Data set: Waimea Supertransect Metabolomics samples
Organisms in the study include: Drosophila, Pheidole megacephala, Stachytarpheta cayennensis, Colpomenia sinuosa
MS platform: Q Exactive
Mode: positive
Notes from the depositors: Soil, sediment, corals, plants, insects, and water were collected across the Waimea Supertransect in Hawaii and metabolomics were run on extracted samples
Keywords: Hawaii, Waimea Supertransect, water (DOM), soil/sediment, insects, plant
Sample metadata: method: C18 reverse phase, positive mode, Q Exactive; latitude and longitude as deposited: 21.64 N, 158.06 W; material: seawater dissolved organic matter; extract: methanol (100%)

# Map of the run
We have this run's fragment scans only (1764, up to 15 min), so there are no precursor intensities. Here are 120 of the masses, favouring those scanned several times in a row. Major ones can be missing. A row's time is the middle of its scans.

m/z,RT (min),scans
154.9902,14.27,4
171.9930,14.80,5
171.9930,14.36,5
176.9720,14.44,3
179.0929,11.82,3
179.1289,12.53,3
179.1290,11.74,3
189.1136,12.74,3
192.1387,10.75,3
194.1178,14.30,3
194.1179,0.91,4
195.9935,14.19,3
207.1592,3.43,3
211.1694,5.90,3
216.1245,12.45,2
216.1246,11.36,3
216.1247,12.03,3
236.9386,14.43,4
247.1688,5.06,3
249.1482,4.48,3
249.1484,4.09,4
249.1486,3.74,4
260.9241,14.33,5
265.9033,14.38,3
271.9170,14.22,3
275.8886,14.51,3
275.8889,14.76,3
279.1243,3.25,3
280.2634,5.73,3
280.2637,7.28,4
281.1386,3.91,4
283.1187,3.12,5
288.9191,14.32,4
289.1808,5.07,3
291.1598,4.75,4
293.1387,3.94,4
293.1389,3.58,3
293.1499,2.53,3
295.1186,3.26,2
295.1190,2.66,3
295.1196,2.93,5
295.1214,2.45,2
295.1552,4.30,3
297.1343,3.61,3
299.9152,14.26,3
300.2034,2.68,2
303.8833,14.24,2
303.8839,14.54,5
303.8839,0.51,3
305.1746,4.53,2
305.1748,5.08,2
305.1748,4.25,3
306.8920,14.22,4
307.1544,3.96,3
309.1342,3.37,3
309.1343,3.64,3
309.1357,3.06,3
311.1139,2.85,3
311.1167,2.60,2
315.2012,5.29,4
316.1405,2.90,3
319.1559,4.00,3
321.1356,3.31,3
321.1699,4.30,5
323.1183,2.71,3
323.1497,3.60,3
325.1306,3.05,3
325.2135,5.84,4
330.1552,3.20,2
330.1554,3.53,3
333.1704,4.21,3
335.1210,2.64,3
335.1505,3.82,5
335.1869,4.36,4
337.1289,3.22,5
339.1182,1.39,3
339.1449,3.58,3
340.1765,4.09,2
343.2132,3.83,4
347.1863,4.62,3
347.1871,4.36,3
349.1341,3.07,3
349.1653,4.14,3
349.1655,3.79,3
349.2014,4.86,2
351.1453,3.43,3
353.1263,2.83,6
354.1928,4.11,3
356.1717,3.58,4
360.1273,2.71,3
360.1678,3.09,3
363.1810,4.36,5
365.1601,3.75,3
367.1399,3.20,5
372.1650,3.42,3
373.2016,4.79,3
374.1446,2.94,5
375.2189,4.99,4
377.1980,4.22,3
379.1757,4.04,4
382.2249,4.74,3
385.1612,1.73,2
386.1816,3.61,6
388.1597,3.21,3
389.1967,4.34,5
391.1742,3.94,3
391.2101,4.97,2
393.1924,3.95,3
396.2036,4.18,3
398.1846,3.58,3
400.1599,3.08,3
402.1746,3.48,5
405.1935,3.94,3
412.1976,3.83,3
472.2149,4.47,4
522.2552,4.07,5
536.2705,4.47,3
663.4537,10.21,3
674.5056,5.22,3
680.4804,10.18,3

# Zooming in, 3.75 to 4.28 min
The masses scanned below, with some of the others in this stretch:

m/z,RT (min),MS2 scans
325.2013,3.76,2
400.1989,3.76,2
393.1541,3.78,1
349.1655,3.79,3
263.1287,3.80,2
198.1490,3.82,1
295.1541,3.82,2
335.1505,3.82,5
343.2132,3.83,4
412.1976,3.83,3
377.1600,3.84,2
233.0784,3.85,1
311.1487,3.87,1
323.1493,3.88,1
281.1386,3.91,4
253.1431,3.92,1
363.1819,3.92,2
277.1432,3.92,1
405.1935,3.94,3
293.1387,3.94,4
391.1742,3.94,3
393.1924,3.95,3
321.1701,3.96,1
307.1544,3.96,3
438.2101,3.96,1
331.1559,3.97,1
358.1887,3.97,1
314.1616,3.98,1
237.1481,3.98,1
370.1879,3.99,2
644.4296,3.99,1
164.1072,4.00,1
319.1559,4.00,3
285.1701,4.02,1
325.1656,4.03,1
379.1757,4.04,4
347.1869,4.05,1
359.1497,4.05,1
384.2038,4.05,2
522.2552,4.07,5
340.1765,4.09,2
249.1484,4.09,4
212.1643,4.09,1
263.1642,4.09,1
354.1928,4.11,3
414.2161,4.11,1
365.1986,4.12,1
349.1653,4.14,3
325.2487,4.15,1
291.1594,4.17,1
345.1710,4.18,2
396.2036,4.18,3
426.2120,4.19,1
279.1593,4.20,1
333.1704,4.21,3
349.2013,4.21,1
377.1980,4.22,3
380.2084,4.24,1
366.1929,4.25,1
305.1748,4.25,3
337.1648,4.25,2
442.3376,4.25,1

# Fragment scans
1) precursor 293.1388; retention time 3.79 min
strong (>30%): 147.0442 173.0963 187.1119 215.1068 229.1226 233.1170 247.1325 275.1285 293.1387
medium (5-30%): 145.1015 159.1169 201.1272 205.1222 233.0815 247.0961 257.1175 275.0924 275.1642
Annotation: Ion formula C16H21O5+; adduct and structure open.

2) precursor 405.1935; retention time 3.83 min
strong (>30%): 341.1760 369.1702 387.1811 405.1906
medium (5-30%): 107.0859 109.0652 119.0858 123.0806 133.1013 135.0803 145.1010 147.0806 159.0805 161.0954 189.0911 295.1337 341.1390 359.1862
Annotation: Ion C22H29O7+, likely [M+H]+ of C22H28O7; structure open.

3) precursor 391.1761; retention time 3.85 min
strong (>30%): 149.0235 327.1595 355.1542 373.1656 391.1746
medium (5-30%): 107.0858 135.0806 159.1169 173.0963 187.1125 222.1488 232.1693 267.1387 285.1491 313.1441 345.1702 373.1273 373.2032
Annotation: Losses from the precursor: H2O to 373.1656, CH2O2 to 345.1702, CH2O2 + H2O to 327.1595. Ion C21H27O7+, likely [M+H]+ of C21H26O7; structure open.

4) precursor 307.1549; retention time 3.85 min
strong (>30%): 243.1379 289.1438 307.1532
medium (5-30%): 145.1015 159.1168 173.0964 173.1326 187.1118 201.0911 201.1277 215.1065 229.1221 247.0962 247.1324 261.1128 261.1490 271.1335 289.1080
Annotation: Ion formula C17H23O5+; adduct and structure open.

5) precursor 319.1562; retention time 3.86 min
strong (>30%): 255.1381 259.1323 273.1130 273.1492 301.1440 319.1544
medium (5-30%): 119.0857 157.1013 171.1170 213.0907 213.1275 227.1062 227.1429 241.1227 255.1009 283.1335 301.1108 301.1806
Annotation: Ion formula C18H23O5+; adduct and structure open. May be an in-source fragment.

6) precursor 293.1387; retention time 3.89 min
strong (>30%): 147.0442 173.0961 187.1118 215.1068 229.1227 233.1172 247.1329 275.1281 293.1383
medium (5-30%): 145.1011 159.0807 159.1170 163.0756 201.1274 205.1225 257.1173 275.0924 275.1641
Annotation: Ion formula C16H21O5+; adduct and structure open.

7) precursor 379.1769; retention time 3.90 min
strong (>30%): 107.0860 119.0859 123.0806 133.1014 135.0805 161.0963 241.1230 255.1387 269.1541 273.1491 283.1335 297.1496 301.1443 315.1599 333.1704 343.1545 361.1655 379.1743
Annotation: Ion C20H27O7+, likely [M+H]+ of C20H26O7; structure open.

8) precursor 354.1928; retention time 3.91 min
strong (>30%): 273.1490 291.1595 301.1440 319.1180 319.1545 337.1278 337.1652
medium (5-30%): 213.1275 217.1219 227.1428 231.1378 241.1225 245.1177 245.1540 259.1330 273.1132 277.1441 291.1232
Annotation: Ion C18H28NO6+, likely [M+NH4]+ of C18H24O6; structure open.

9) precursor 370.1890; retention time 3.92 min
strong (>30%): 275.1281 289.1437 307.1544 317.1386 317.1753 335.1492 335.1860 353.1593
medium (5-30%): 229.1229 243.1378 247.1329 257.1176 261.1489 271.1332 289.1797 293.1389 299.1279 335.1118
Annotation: Ion C18H28NO7+, likely [M+NH4]+ of C18H24O7; structure open.

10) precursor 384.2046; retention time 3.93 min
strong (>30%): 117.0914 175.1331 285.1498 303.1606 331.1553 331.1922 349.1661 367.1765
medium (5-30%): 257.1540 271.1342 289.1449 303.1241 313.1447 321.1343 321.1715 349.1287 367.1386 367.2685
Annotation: Tentative composition C19H30NO7+. A better scan would help confirm this.

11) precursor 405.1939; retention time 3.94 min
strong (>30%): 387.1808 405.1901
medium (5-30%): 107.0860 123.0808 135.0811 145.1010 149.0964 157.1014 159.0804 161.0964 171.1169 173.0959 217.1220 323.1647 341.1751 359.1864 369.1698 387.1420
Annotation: Ion C22H29O7+, likely [M+H]+ of C22H28O7; structure open. A better scan would help confirm this.

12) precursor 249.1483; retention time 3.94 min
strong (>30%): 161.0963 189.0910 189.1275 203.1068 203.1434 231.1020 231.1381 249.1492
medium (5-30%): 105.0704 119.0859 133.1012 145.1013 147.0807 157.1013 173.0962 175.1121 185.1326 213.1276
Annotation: Ion formula C15H21O3+; adduct and structure open. Class: Prenol lipids.

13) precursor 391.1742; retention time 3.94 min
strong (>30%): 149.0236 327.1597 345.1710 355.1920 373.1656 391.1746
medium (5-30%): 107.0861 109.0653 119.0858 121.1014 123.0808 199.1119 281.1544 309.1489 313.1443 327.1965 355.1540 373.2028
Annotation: Losses from the precursor: H2O to 373.1656, 2 H2O to 355.1540, CH2O2 to 345.1710, CH2O2 + H2O to 327.1597. Ion C21H27O7+, likely [M+H]+ of C21H26O7; structure open.
Structure candidates for C21H26O7 [M+H]+, most likely first: Salvinorin B, COC(=O)C1CC(O)C(=O)C2C1(C)CCC1C(=O)OC(c3ccoc3)CC12C, p=0.18; none of these, p=0.82

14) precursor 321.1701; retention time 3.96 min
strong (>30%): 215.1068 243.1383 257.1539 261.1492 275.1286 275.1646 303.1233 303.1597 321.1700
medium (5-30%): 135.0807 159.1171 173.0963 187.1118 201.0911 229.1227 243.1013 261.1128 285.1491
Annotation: Losses from the precursor: H2O to 303.1597, CH2O2 to 275.1646, C2H4O2 to 261.1492, CH2O2 + H2O to 257.1539. Ion C18H25O5+, likely [M+H]+ of C18H24O5; structure open.

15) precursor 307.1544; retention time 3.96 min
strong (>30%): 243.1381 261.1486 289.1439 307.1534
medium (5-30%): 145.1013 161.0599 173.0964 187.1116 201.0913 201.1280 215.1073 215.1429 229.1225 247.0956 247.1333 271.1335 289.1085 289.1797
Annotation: Ion formula C17H23O5+; adduct and structure open.

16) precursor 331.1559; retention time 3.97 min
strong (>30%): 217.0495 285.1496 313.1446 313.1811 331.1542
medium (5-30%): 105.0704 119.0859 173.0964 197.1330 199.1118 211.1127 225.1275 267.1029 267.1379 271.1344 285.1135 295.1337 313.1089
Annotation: Losses from the precursor: C2H4O2 to 271.1344. Tentative composition C19H23O5+.

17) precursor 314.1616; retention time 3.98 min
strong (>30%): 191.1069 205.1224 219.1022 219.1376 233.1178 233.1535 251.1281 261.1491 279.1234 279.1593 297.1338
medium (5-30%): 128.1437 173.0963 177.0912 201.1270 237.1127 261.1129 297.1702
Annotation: Ion formula C15H24NO6+; adduct and structure open.

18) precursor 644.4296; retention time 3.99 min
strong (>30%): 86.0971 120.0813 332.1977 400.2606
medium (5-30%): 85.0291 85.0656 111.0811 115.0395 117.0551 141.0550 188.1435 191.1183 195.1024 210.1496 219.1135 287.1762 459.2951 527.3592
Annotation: Small ions: 120.0813 C8H10N+, 115.0395 C5H7O3+, 111.0811 C7H11O+, 86.0971 C5H12N+, 85.0291 C4H5O2+. Commonly read as 120.0813 (phenylalanine immonium), 86.0971 (leucine or isoleucine immonium), though other structures fit.

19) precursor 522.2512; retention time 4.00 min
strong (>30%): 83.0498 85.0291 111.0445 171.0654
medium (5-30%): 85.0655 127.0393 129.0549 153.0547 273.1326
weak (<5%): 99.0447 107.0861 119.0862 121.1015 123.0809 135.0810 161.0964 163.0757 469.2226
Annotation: Ion C23H40NO12+, likely [M+NH4]+ of C23H36O12; structure open.

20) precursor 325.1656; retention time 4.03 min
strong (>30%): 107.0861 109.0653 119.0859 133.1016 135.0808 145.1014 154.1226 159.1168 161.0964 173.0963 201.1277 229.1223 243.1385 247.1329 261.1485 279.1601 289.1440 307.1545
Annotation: Losses from the precursor: 2 H2O to 289.1440, CH2O2 to 279.1601, C6H12O6 to 145.1014. Ion C17H25O6+, likely [M+H]+ of C17H24O6; structure open.

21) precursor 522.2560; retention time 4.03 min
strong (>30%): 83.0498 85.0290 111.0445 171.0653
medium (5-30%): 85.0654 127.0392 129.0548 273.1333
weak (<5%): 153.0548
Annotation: Ion C23H40NO12+, likely [M+NH4]+ of C23H36O12; structure open.

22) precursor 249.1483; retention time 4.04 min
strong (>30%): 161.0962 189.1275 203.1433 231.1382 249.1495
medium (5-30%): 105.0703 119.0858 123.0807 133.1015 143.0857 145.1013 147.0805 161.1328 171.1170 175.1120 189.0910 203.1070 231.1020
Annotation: Ion formula C15H21O3+; adduct and structure open.

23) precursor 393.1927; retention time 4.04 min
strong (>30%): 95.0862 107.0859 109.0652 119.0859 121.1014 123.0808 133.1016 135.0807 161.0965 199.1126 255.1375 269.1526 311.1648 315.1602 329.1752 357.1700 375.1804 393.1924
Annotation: Ion C21H29O7+, likely [M+H]+ of C21H28O7; structure open. Class: Prenol lipids.

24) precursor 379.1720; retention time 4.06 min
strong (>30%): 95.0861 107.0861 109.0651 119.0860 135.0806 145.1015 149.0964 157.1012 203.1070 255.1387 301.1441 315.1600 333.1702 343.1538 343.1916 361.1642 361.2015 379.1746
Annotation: Probably not a sample metabolite as such: calcium adduct ion, CaC15H33NO5S+.

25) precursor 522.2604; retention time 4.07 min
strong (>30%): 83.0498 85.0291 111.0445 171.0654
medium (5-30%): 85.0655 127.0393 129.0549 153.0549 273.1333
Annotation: Small ions: 85.0655 C5H9O+, 85.0291 C4H5O2+, 83.0498 C5H7O+. Ranked ion formulas (unconfirmed): C29H36N3O6+, score 0.08.

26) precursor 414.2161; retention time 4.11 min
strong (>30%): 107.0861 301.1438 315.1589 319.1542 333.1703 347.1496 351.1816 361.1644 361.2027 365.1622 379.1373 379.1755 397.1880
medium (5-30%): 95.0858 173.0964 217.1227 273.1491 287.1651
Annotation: Ion C20H32NO8+, likely [M+NH4]+ of C20H28O8; structure open.

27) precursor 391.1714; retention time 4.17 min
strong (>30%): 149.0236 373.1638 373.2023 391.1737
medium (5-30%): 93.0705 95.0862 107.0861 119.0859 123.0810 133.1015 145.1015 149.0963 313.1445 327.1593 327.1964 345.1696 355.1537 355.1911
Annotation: Probably not a sample metabolite as such: calcium adduct ion, CaC16H33NO5S+.

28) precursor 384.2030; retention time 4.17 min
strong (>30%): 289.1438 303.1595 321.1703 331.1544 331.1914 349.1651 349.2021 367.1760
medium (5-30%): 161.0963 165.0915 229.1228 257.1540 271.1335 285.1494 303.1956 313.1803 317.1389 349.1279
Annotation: Ion C19H30NO7+, likely [M+NH4]+ of C19H26O7; structure open.

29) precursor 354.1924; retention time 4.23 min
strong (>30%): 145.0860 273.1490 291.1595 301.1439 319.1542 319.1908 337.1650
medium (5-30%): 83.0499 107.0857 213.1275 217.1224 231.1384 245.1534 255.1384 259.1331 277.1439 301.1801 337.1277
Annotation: Ion C18H28NO6+, likely [M+NH4]+ of C18H24O6; structure open.

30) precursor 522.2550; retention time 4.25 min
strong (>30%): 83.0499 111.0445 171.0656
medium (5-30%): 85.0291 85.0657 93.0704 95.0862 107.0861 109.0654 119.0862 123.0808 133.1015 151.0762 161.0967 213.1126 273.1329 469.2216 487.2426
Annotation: Tentative composition C23H40NO12+. A better scan would help confirm this.

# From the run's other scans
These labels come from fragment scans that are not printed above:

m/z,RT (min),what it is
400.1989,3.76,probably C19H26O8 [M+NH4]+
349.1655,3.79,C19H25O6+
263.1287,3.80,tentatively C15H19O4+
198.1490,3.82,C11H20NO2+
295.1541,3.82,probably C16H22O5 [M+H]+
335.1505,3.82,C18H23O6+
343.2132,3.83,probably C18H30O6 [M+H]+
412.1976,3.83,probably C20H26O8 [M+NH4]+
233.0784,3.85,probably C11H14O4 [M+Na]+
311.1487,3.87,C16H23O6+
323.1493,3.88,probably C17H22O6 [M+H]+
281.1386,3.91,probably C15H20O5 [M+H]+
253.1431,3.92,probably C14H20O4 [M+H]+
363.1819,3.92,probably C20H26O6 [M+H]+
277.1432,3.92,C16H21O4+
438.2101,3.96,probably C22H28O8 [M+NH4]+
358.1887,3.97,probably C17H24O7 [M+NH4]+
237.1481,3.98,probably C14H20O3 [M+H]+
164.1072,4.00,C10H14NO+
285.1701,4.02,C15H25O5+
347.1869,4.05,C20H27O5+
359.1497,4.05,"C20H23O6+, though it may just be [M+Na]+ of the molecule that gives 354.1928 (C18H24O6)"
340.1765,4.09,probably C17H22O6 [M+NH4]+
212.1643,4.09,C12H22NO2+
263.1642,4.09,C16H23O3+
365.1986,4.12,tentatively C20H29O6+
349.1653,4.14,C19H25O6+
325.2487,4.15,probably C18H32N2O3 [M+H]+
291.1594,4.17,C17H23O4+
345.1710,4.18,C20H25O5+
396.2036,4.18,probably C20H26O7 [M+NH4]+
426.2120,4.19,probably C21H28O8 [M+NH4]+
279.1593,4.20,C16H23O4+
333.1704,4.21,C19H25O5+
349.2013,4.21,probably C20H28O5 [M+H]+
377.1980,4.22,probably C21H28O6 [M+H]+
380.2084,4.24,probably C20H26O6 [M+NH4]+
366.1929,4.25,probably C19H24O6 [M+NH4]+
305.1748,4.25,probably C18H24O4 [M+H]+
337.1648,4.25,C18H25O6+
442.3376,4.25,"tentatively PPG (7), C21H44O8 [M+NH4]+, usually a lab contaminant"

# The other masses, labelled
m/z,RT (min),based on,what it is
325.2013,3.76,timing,probably [M+H-H2O]+ of the molecule that gives 343.2132 (C18H30O6)
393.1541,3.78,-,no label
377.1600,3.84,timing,probably [M+H-H2O]+ of the molecule that gives 412.1976 (C20H26O8)
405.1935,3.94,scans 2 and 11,probably C22H28O7 [M+H]+
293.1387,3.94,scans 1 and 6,C16H21O5+
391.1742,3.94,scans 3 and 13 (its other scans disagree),probably C21H26O7 [M+H]+
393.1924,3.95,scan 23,probably C21H28O7 [M+H]+
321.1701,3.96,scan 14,probably C18H24O5 [M+H]+
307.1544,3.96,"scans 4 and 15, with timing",probably [M+H-H2O]+ of the molecule that gives 325.1656 (C17H24O6)
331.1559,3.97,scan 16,tentatively C19H23O5+
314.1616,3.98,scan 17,C15H24NO6+
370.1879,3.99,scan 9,probably C18H24O7 [M+NH4]+
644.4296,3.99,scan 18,no label
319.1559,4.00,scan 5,C18H23O5+
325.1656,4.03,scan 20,probably C17H24O6 [M+H]+
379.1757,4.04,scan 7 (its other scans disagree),probably C20H26O7 [M+H]+
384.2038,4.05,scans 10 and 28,probably C19H26O7 [M+NH4]+
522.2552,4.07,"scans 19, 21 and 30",probably C23H36O12 [M+NH4]+
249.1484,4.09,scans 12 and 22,C15H21O3+
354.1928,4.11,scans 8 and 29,probably C18H24O6 [M+NH4]+
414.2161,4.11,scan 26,probably C20H28O8 [M+NH4]+

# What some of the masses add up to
- At 3.83 min, 2 masses probably come from one molecule, C18H30O6: 343.2132 [M+H]+ and 325.2013 [M+H-H2O]+.
- At 3.83 min, 2 masses probably come from one molecule, C20H26O8: 412.1976 [M+NH4]+ and 377.1600 [M+H-H2O]+.
- At 4.03 min, 2 masses probably come from one molecule, C17H24O6: 325.1656 [M+H]+ and 307.1544 [M+H-H2O]+.